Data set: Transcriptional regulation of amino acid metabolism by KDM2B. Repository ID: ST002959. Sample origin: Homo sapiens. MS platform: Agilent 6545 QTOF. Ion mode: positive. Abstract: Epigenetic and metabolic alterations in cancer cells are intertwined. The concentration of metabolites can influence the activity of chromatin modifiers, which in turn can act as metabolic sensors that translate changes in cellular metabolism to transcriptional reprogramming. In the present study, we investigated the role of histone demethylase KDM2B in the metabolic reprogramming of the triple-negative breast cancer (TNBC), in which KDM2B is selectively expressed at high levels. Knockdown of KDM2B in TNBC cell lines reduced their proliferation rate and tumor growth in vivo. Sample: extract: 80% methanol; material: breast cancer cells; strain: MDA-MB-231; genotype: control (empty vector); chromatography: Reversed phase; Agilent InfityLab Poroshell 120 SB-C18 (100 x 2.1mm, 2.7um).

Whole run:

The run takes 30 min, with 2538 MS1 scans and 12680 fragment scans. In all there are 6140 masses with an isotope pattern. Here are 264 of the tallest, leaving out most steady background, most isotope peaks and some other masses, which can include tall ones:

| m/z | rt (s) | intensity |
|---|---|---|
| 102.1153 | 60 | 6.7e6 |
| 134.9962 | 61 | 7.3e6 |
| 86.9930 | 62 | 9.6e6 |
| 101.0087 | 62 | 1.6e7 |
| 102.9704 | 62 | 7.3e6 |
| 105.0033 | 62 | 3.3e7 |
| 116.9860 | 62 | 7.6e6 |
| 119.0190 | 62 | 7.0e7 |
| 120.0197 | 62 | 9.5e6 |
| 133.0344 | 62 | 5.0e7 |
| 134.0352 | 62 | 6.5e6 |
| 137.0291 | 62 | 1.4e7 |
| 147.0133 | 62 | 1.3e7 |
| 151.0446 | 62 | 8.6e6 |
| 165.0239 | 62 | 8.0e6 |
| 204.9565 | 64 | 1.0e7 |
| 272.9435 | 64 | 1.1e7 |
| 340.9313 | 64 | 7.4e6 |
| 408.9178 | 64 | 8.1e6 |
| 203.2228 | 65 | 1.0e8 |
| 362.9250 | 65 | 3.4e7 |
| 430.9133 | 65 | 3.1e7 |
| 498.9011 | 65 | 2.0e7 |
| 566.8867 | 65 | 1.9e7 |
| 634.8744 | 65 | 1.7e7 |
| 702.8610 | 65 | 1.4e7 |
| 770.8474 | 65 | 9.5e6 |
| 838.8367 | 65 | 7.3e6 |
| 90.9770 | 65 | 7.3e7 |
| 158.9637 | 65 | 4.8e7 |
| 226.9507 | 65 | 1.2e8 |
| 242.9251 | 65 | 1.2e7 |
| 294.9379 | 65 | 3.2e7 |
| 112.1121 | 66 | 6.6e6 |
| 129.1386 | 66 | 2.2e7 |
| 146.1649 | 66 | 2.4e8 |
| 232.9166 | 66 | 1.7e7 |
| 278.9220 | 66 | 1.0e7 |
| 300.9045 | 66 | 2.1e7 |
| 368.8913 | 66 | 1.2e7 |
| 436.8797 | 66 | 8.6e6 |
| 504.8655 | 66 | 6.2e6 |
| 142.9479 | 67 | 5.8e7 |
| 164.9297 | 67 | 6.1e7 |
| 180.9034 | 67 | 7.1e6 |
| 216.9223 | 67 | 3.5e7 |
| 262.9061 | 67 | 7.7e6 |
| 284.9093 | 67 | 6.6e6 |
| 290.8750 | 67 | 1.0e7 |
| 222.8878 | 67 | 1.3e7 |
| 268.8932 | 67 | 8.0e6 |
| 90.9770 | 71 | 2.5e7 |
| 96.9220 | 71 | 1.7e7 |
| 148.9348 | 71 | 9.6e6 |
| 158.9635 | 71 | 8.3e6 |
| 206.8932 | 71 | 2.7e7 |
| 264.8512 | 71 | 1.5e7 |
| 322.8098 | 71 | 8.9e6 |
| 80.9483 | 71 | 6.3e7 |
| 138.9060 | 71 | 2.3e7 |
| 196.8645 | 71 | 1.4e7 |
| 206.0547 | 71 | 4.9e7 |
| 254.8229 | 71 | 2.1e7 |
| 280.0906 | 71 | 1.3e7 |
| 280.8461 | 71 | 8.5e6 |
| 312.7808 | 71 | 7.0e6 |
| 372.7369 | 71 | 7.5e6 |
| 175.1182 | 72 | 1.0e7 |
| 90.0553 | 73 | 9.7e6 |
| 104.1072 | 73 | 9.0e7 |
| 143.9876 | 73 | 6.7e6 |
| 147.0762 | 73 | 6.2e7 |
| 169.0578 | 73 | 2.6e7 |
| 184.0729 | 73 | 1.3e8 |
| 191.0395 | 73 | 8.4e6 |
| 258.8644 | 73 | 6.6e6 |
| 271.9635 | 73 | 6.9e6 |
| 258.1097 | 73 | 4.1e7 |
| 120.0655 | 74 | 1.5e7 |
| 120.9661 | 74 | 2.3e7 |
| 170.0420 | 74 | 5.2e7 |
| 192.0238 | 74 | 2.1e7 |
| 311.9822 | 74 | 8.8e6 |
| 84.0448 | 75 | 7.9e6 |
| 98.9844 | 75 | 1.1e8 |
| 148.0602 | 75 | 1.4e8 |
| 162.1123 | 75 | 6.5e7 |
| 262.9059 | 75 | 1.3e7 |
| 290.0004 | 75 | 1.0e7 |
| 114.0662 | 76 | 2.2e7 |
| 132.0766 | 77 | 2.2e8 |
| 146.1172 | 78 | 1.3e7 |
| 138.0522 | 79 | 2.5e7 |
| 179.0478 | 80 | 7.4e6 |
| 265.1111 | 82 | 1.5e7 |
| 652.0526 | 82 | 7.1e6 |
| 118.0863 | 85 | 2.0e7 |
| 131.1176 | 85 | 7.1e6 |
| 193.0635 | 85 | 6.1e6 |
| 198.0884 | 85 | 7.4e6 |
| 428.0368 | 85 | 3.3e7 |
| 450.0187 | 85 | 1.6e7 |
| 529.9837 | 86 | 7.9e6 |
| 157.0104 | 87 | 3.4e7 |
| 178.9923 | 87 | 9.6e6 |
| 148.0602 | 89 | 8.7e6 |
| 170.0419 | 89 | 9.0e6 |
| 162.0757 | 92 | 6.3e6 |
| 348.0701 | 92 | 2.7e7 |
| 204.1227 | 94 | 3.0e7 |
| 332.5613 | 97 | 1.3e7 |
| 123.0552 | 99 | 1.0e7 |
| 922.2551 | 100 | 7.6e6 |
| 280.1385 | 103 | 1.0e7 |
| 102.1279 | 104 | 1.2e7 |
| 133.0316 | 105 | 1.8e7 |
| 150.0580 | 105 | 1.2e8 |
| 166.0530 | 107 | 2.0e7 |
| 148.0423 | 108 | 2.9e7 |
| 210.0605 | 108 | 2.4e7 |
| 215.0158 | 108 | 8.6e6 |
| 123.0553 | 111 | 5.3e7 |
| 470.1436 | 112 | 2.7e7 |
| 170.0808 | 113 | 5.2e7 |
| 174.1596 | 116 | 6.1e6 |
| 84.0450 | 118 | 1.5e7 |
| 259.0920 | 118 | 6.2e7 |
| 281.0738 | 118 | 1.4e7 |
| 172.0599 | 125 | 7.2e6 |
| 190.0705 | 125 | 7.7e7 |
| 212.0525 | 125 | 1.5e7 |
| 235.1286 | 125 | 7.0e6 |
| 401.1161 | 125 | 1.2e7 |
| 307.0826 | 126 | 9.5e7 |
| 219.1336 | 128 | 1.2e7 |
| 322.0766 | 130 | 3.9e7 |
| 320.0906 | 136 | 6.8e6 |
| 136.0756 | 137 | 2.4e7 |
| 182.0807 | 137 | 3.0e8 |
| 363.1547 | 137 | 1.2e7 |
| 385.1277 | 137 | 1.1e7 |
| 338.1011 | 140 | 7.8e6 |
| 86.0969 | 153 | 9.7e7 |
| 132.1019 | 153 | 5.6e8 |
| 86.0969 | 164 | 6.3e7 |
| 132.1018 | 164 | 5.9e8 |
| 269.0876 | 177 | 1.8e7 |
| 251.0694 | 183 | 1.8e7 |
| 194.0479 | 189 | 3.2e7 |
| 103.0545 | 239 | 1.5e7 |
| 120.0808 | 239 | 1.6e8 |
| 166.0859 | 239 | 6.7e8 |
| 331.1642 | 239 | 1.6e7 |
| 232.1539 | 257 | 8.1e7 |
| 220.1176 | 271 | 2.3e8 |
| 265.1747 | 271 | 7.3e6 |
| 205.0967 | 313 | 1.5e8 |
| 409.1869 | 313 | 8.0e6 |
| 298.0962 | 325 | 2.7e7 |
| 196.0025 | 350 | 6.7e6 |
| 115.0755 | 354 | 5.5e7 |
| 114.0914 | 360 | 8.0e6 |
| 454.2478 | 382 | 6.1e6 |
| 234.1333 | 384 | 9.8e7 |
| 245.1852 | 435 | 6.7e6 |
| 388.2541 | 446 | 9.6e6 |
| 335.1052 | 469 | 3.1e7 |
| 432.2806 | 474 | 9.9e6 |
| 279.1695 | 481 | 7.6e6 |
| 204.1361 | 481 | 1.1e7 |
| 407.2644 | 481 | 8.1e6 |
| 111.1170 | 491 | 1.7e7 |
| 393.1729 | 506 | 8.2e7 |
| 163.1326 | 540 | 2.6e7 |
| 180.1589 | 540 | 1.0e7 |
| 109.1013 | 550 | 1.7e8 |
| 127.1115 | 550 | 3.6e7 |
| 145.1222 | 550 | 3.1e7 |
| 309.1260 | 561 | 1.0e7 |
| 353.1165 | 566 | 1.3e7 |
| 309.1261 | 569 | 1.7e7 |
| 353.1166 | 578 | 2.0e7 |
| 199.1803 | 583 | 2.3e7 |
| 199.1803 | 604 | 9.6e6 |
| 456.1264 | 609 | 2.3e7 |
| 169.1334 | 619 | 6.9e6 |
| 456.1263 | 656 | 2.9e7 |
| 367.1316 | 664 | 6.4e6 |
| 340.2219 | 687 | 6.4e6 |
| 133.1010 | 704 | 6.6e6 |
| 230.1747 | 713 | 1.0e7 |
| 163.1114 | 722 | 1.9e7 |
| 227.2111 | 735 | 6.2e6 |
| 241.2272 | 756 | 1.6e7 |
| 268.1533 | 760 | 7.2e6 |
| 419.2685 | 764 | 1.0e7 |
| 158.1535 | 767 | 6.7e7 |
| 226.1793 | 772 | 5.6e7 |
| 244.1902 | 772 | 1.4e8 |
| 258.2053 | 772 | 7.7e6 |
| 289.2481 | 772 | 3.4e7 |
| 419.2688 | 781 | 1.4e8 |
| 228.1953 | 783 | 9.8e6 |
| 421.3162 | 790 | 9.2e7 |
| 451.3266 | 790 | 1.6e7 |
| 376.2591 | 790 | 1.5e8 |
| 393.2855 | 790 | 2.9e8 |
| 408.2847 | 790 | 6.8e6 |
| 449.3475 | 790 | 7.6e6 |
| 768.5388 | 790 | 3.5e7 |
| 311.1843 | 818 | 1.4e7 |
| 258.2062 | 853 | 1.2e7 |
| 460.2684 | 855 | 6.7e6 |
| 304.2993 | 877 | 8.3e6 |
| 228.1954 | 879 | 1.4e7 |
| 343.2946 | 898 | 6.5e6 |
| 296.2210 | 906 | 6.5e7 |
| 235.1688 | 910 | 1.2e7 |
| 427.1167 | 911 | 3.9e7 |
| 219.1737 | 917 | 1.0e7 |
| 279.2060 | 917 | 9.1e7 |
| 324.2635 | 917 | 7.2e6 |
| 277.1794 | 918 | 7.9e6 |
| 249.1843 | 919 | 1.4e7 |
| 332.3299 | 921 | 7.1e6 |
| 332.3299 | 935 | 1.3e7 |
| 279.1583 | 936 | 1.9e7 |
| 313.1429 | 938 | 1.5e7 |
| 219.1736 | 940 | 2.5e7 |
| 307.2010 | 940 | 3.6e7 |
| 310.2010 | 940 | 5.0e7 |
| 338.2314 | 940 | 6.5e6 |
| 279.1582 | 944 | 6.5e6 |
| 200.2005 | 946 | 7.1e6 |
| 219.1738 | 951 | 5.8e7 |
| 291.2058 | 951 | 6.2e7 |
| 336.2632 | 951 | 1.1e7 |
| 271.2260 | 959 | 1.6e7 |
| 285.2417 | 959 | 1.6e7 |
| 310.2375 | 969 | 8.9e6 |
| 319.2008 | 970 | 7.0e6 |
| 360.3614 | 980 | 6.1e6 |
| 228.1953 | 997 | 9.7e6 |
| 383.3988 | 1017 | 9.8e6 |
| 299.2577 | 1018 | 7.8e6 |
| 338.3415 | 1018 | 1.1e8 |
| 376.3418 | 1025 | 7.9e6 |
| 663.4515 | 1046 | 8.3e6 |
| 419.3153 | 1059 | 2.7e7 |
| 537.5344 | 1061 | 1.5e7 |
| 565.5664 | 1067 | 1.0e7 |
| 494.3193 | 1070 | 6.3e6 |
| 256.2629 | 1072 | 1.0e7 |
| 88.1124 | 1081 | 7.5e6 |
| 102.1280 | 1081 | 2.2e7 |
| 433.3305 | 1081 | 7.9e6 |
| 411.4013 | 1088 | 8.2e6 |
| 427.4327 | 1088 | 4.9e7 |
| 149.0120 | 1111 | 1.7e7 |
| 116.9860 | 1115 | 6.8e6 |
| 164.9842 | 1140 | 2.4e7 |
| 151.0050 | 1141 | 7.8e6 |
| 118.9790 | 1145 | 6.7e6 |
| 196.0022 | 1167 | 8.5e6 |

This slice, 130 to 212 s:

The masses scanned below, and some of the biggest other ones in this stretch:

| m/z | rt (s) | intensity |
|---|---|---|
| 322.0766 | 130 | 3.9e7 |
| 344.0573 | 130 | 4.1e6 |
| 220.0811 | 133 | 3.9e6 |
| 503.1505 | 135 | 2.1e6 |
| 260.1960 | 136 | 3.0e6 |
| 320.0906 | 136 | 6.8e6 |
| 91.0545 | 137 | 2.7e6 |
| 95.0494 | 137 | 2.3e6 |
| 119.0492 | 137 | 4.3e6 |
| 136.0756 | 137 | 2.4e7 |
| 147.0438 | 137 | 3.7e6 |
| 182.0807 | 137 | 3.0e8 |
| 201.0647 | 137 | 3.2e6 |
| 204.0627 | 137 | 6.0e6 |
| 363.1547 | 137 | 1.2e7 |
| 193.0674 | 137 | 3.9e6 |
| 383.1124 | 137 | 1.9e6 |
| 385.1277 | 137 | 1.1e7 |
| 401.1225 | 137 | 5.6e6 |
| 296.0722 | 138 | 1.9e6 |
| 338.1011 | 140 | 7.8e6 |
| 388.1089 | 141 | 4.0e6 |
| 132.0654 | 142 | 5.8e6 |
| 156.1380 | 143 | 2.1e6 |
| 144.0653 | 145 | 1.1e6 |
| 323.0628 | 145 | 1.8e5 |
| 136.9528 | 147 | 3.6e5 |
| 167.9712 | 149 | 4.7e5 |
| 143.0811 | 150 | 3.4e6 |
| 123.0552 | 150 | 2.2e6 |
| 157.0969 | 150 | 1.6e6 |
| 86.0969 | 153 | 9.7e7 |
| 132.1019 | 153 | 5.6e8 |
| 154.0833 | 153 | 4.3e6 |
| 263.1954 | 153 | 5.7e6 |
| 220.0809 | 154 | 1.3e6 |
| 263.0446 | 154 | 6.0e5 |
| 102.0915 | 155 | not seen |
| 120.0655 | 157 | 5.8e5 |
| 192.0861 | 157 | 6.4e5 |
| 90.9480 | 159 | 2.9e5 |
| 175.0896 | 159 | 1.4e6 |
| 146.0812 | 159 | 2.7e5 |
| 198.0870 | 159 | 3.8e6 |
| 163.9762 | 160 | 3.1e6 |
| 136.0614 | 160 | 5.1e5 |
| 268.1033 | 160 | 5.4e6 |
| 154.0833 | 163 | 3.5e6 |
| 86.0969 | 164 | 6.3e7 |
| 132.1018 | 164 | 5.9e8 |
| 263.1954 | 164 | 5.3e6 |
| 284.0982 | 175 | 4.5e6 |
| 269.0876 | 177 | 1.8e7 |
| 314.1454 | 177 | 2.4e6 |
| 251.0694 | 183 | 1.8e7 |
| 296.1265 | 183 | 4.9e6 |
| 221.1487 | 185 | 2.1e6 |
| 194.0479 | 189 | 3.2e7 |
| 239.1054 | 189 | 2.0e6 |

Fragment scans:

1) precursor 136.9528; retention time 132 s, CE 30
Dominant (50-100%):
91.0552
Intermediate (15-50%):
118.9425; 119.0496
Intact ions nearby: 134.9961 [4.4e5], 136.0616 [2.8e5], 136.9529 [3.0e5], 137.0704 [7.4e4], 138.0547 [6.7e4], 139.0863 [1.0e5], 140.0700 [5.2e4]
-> Reads as iron adduct ion (FeCH5O4+). A better scan would help confirm this.

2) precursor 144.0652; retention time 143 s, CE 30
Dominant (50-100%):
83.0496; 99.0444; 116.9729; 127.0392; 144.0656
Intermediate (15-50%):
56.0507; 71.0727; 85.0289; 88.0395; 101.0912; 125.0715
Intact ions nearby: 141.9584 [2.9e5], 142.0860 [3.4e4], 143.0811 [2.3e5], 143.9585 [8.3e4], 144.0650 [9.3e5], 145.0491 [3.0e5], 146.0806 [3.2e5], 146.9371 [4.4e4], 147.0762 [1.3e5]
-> Composition C6H10NO3+; not identified further.
Annotated peaks: 56.0507: C3H6N+; 83.0496: C5H7O+; 85.0289: C4H5O2+; 88.0395: C3H6NO2+; 99.0444: C5H7O2+; 127.0392: C6H7O3+; 144.0656: precursor

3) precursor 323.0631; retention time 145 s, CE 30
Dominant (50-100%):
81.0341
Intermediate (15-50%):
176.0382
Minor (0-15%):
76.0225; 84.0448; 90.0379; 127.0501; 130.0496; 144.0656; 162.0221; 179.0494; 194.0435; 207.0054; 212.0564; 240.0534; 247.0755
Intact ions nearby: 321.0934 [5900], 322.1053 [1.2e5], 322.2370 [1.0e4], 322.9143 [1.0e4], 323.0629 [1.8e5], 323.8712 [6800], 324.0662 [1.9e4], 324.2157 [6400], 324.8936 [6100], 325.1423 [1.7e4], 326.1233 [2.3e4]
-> [M+H]+ of C10H15N2O8P; a weak lead is Thymidine 5'-monophosphate, Cc1cn(C2CC(O)C(COP(=O)(O)O)O2)c(=O)nc1O or something close to it. Likely class: Pyrimidine nucleotides.
Candidates for C10H15N2O8P [M+H]+, with the chance of each: Thymidine 5'-monophosphate, Cc1cn(C2CC(O)C(COP(=O)(O)O)O2)c(=O)nc1O (0.17); other (0.83)
Annotated peaks: 81.0341: C5H5O+; 84.0448: C4H6NO+; 127.0501: C5H7N2O2+; 130.0496: C5H8NO3+; 212.0564: C9H10NO5+

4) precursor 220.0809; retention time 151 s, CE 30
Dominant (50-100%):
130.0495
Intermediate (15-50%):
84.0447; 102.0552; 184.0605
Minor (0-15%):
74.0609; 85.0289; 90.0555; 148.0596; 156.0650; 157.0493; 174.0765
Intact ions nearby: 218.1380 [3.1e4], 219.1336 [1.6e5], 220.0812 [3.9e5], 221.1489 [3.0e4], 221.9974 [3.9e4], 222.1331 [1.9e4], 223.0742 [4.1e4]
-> Likely formula C8H13NO6 ([M+H]+, ion C8H14NO6+). Likely class: Carboxylic acids and derivatives.
Candidates for C8H13NO6 [M+H]+, with the chance of each: N-lactoylglutamic acid, CC(O)C(=O)NC(CCC(=O)O)C(=O)O (0.49); other (0.51)
Annotated peaks: 74.0609: C3H8NO+; 84.0447: C4H6NO+; 85.0289: C4H5O2+; 90.0555: C3H8NO2+; 102.0552: C4H8NO2+; 130.0495: C5H8NO3+; 157.0493: C7H9O4+; 174.0765: C7H12NO4+; 184.0605: C8H10NO4+

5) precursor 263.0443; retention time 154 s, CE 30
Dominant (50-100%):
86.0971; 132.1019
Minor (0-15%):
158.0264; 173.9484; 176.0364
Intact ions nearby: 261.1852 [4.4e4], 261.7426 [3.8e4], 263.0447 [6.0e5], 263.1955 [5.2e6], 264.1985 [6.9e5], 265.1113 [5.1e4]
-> Unassigned. The spectrum may be mixed.

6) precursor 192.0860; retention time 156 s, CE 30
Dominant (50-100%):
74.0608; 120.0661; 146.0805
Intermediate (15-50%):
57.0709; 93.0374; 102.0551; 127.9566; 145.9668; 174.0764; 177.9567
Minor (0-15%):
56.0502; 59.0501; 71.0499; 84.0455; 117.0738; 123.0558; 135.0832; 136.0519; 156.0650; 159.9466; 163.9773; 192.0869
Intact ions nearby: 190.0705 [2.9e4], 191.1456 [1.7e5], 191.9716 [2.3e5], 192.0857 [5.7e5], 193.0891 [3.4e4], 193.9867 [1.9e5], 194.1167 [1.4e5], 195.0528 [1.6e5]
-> Likely formula C7H13NO5 ([M+H]+, ion C7H14NO5+). Likely class: Carboxylic acids and derivatives.
Candidates for C7H13NO5 [M+H]+, with the chance of each: N-lactoylthreonine, CC(O)C(=O)NC(C(=O)O)C(C)O (0.17); other (0.83)
Annotated peaks: 56.0502: C3H6N+; 57.0709: C4H9+; 59.0501: C3H7O+; 71.0499: C4H7O+; 74.0608: C3H8NO+; 84.0455: C4H6NO+; 102.0551: C4H8NO2+; 120.0661: C4H10NO3+; 174.0764: C7H12NO4+; 192.0869: precursor

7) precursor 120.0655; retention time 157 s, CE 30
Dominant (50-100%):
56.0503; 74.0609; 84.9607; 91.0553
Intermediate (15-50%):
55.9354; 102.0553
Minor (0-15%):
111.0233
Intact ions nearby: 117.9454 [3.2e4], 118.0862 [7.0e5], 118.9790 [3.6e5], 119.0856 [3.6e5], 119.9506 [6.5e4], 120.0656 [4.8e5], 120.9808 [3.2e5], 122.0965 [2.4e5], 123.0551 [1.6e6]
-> Likely formula C4H9NO3 ([M+H]+, ion C4H10NO3+).
Candidates for C4H9NO3 [M+H]+, with the chance of each: threonine, CC(O)C(N)C(=O)O (0.40); Homoserine, NC(CCO)C(=O)O (0.04); other (0.56)
Annotated peaks: 56.0503: C3H6N+; 74.0609: C3H8NO+; 102.0553: C4H8NO2+

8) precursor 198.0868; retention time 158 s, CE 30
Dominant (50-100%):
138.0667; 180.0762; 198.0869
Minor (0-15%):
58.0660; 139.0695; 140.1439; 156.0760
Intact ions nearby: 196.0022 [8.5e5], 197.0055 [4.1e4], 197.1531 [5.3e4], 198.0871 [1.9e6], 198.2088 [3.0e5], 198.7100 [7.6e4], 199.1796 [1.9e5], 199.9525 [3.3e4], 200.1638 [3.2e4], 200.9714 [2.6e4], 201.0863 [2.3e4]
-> Likely formula C8H11N3O3 ([M+H]+, ion C8H12N3O3+).
Candidates for C8H11N3O3 [M+H]+, with the chance of each: 3-(2-acetamido-1H-imidazol-5-yl)propanoic acid, CC(=O)Nc1ncc(CCC(=O)O)[nH]1 (0.49); other (0.51)
Annotated peaks: 58.0660: C3H8N+; 138.0667: C6H8N3O+; 198.0869: precursor

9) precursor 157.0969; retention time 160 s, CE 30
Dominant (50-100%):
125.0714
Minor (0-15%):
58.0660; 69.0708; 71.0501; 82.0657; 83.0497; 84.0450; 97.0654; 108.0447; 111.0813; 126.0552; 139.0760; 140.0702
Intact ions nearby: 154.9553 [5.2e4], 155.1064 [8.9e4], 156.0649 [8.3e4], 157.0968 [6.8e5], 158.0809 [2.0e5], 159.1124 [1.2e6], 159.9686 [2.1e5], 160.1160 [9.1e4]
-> Likely formula C7H12N2O2 ([M+H]+, ion C7H13N2O2+).
Annotated peaks: 71.0501: C4H7O+; 82.0657: C5H8N+; 83.0497: C5H7O+; 97.0654: C6H9O+; 108.0447: C6H6NO+; 125.0714: C6H9N2O+; 140.0702: C7H10NO2+

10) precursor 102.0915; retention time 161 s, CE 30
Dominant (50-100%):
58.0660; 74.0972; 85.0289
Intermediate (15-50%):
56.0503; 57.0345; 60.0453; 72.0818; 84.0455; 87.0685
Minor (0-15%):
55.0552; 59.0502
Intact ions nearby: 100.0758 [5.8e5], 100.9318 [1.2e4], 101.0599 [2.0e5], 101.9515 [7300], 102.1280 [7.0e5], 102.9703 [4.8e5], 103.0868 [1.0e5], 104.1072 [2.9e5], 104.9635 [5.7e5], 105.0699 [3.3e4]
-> Composition C5H12NO+; not identified further.
Annotated peaks: 55.0552: C4H7+; 56.0503: C3H6N+; 57.0345: C3H5O+; 58.0660: C3H8N+; 59.0502: C3H7O+; 60.0453: C2H6NO+; 72.0818: C4H10N+; 74.0972: C4H12N+

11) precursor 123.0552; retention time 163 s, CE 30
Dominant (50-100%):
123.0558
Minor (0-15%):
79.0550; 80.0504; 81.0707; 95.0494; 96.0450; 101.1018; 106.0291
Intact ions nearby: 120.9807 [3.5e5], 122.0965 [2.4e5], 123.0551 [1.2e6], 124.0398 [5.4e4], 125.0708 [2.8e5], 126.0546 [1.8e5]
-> [M+H]+ of C6H6N2O; a weak lead is Nicotinamide, NC(=O)c1cccnc1 or something close to it. Likely class: Pyridines and derivatives.
Candidates for C6H6N2O [M+H]+, with the chance of each: Nicotinamide, NC(=O)c1cccnc1 (0.40); other (0.60)
Annotated peaks: 80.0504: C5H6N+; 96.0450: C5H6NO+; 106.0291: C6H4NO+; 123.0558: precursor

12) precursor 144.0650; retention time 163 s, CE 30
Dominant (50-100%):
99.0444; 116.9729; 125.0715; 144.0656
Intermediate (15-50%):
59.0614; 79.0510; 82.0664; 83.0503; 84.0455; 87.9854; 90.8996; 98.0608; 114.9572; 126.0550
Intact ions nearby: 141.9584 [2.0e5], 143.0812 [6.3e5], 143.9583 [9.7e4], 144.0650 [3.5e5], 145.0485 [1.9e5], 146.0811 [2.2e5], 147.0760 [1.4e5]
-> Composition C6H10NO3+; not identified further. A better scan would help confirm this.

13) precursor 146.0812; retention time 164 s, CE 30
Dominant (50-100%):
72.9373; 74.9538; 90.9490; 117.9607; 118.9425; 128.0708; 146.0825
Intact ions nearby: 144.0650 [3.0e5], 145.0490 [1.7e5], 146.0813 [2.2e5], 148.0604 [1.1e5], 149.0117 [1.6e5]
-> Tentative composition C6H12NO3+. A better scan would help confirm this. Some main peaks are unassigned, so the spectrum may be mixed.

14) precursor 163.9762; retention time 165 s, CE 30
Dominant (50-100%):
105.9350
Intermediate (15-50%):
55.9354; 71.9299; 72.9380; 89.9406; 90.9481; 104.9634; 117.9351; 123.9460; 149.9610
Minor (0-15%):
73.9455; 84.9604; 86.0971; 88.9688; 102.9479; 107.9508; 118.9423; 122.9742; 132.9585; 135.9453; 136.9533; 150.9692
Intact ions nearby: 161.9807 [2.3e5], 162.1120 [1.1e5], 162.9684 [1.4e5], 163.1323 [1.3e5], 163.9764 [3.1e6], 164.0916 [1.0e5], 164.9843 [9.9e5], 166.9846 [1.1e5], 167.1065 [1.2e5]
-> Likely inorganic or metal-containing ion.

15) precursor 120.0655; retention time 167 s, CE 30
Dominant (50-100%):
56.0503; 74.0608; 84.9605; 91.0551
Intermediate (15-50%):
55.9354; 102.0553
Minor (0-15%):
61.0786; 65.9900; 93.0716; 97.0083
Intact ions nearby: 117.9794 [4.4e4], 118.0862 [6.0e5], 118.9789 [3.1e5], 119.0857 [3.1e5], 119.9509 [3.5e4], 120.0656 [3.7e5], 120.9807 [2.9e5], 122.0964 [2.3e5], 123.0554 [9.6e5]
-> Likely threonine, CC(O)C(N)C(=O)O (C4H9NO3, [M+H]+). Likely class: Carboxylic acids and derivatives.
Candidates for C4H9NO3 [M+H]+, with the chance of each: threonine, CC(O)C(N)C(=O)O (0.79); Homoserine, NC(CCO)C(=O)O (0.04); other (0.17)
Annotated peaks: 56.0503: C3H6N+; 74.0608: C3H8NO+; 102.0553: C4H8NO2+

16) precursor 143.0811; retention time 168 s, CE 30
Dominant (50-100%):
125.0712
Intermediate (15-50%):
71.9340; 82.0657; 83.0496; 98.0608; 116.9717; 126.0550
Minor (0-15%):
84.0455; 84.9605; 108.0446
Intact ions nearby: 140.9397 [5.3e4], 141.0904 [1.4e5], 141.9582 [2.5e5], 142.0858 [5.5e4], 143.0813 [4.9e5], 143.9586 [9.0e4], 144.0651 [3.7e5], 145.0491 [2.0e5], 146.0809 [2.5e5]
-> Likely formula C6H10N2O2 ([M+H]+, ion C6H11N2O2+).
Annotated peaks: 82.0657: C5H8N+; 83.0496: C5H7O+; 84.0455: C4H6NO+; 98.0608: C5H8NO+; 108.0446: C6H6NO+; 125.0712: C6H9N2O+; 126.0550: C6H8NO2+

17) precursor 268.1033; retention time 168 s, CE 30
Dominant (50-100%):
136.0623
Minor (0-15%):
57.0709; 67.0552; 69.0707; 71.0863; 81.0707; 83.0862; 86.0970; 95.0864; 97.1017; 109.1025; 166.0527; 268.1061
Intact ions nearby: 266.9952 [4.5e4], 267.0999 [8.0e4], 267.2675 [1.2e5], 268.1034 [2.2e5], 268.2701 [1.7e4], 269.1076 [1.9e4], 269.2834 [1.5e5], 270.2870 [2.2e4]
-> [M+H]+ of C10H13N5O4; probably Adenosine, Nc1ncnc2c1ncn2C1OC(CO)C(O)C1O or a near isomer.
Candidates for C10H13N5O4 [M+H]+, with the chance of each: Adenosine, Nc1ncnc2c1ncn2C1OC(CO)C(O)C1O (0.40); other (0.60)
Annotated peaks: 69.0707: C5H9+; 81.0707: C6H9+; 83.0862: C6H11+; 95.0864: C7H11+; 97.1017: C7H13+; 136.0623: C5H6N5+; 268.1061: precursor

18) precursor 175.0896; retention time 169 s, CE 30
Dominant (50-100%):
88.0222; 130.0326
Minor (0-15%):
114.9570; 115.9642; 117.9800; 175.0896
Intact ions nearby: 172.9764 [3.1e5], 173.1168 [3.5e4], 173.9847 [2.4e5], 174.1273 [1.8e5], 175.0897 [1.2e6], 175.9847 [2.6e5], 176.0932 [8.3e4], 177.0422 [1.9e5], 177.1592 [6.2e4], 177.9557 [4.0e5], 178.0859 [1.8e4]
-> Likely formula C7H14N2OS ([M+H]+, ion C7H15N2OS+).
Candidates for C7H14N2OS [M+H]+, with the chance of each: N,N-dimethylmorpholine-4-carbothioamide, CN(C)C(=S)N1CCOCC1 (0.37); other (0.63)
Annotated peaks: 88.0222: C3H6NS+; 130.0326: C5H8NOS+; 175.0896: precursor

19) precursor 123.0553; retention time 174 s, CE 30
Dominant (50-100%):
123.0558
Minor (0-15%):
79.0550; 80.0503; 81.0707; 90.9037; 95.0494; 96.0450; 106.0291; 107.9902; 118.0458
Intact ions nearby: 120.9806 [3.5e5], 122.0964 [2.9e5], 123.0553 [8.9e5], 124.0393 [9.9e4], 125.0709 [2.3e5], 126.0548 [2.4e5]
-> [M+H]+ of C6H6N2O; probably Nicotinamide, NC(=O)c1cccnc1 or a near isomer. Likely class: Pyridines and derivatives.
Candidates for C6H6N2O [M+H]+, with the chance of each: Nicotinamide, NC(=O)c1cccnc1 (0.44); Isonicotinamide, NC(=O)c1ccncc1 (0.05); other (0.51)
Annotated peaks: 80.0503: C5H6N+; 96.0450: C5H6NO+; 106.0291: C6H4NO+; 123.0558: precursor

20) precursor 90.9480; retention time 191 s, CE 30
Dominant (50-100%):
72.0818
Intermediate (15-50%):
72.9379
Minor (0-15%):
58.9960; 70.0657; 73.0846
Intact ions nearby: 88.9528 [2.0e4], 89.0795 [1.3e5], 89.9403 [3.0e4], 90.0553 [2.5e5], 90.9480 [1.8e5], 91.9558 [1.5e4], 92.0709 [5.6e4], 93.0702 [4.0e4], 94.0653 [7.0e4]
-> Precursor loses H2O to 72.9379.

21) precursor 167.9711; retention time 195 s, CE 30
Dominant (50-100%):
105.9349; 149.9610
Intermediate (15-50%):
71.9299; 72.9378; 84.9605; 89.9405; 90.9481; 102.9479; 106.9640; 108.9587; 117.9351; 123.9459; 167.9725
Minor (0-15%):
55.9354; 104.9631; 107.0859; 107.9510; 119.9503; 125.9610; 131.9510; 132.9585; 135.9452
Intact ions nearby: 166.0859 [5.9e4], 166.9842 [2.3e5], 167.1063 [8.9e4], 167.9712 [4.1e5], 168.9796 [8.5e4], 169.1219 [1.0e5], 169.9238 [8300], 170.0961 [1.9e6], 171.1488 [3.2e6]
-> Likely inorganic or metal-containing ion.

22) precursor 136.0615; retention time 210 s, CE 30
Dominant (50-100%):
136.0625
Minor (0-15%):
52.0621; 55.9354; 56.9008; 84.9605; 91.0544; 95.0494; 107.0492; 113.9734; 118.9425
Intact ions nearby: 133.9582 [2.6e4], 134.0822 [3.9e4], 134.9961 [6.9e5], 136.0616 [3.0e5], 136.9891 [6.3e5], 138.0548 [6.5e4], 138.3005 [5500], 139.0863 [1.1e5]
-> Tentative composition C5H6N5+. Possibly formed in the source.

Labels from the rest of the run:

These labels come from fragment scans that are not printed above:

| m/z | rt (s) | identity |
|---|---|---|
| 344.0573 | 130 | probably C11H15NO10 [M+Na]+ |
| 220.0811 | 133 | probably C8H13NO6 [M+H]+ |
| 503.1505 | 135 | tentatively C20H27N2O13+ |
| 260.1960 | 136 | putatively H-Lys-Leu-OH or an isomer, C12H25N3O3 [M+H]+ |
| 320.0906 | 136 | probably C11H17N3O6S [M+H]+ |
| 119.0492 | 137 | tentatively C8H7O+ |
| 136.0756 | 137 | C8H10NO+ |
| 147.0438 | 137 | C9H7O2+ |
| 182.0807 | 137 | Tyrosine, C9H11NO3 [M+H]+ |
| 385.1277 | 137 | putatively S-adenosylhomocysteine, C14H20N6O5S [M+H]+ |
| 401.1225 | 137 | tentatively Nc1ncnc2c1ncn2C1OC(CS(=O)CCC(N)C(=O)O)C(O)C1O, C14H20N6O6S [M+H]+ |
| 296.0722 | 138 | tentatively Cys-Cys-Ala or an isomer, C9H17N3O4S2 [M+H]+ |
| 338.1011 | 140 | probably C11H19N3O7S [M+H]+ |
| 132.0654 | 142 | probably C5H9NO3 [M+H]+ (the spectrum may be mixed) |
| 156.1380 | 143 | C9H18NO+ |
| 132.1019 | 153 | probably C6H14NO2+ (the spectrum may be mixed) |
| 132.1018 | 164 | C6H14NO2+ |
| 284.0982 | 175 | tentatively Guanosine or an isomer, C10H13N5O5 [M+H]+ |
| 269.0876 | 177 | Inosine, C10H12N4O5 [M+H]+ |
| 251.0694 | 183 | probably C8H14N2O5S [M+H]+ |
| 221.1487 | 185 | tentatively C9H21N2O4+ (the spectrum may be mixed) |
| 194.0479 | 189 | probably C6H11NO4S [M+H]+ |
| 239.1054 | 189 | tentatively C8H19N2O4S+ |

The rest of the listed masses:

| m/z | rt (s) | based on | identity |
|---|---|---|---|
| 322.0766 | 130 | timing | probably [M+H]+ of the molecule that gives 344.0573 (C11H15NO10) |
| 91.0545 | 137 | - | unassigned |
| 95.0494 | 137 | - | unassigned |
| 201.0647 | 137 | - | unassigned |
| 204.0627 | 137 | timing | probably [M+Na]+ of the molecule that gives 182.0807 (Tyrosine) |
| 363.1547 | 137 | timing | probably [2M+H]+ of the molecule that gives 182.0807 (Tyrosine) |
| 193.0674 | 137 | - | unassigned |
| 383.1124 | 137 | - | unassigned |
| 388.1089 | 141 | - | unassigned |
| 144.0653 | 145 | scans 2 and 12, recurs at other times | C6H10NO3+ (perhaps background, or a peak's tail) |
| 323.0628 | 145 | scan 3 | tentatively Thymidine 5'-monophosphate or an isomer, C10H15N2O8P [M+H]+ |
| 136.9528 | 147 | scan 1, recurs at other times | probably an iron adduct ion (perhaps background, or a peak's tail) |
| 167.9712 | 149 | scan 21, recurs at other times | probably an inorganic or metal-containing ion (perhaps background, or a peak's tail) |
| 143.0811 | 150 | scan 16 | probably C6H10N2O2 [M+H]+ |
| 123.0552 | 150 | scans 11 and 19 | likely Nicotinamide or an isomer, C6H6N2O [M+H]+ |
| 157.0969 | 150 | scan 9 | probably C7H12N2O2 [M+H]+ |
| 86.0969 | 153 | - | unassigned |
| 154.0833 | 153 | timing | probably [M+Na]+ of the molecule that gives 132.1019 (C6H13NO2) |
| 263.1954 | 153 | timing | probably [2M+H]+ of the molecule that gives 132.1019 (C6H13NO2) |
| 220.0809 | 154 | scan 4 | probably C8H13NO6 [M+H]+ |
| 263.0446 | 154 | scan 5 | unassigned |
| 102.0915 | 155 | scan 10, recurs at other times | C5H12NO+ (not in the survey scan, so doubtful) (perhaps background, or a peak's tail) |
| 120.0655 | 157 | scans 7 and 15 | likely threonine, C4H9NO3 [M+H]+ |
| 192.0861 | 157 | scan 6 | probably C7H13NO5 [M+H]+ |
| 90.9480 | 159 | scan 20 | unassigned |
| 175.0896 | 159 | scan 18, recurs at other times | probably C7H14N2OS [M+H]+ (perhaps background, or a peak's tail) |
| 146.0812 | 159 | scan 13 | tentatively C6H12NO3+ (the spectrum may be mixed) |
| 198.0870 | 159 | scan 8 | probably C8H11N3O3 [M+H]+ |
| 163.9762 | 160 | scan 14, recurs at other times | probably an inorganic or metal-containing ion (perhaps background, or a peak's tail) |
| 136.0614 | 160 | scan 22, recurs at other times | tentatively C5H6N5+ (perhaps background, or a peak's tail) |
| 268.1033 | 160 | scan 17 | likely Adenosine or an isomer, C10H13N5O4 [M+H]+ |
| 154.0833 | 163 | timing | probably [M+Na]+ of the molecule that gives 132.1018 (C6H13NO2) |
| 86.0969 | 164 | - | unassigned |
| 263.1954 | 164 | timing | probably [2M+H]+ of the molecule that gives 132.1018 (C6H13NO2) |
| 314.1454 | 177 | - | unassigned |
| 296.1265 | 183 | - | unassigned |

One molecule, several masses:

- At 130 s, 2 masses probably come from one molecule, C11H15NO10: 344.0573 [M+Na]+ and 322.0766 [M+H]+.
- At 137 s, 3 masses probably come from one molecule, Tyrosine (C9H11NO3): 182.0807 [M+H]+, 204.0627 [M+Na]+ and 363.1547 [2M+H]+.
- At 153 s, 3 masses probably come from one molecule, C6H13NO2: 132.1019 [M+H]+, 154.0833 [M+Na]+ and 263.1954 [2M+H]+.
- At 164 s, 3 masses probably come from one molecule, C6H13NO2: 132.1018 [M+H]+, 154.0833 [M+Na]+ and 263.1954 [2M+H]+.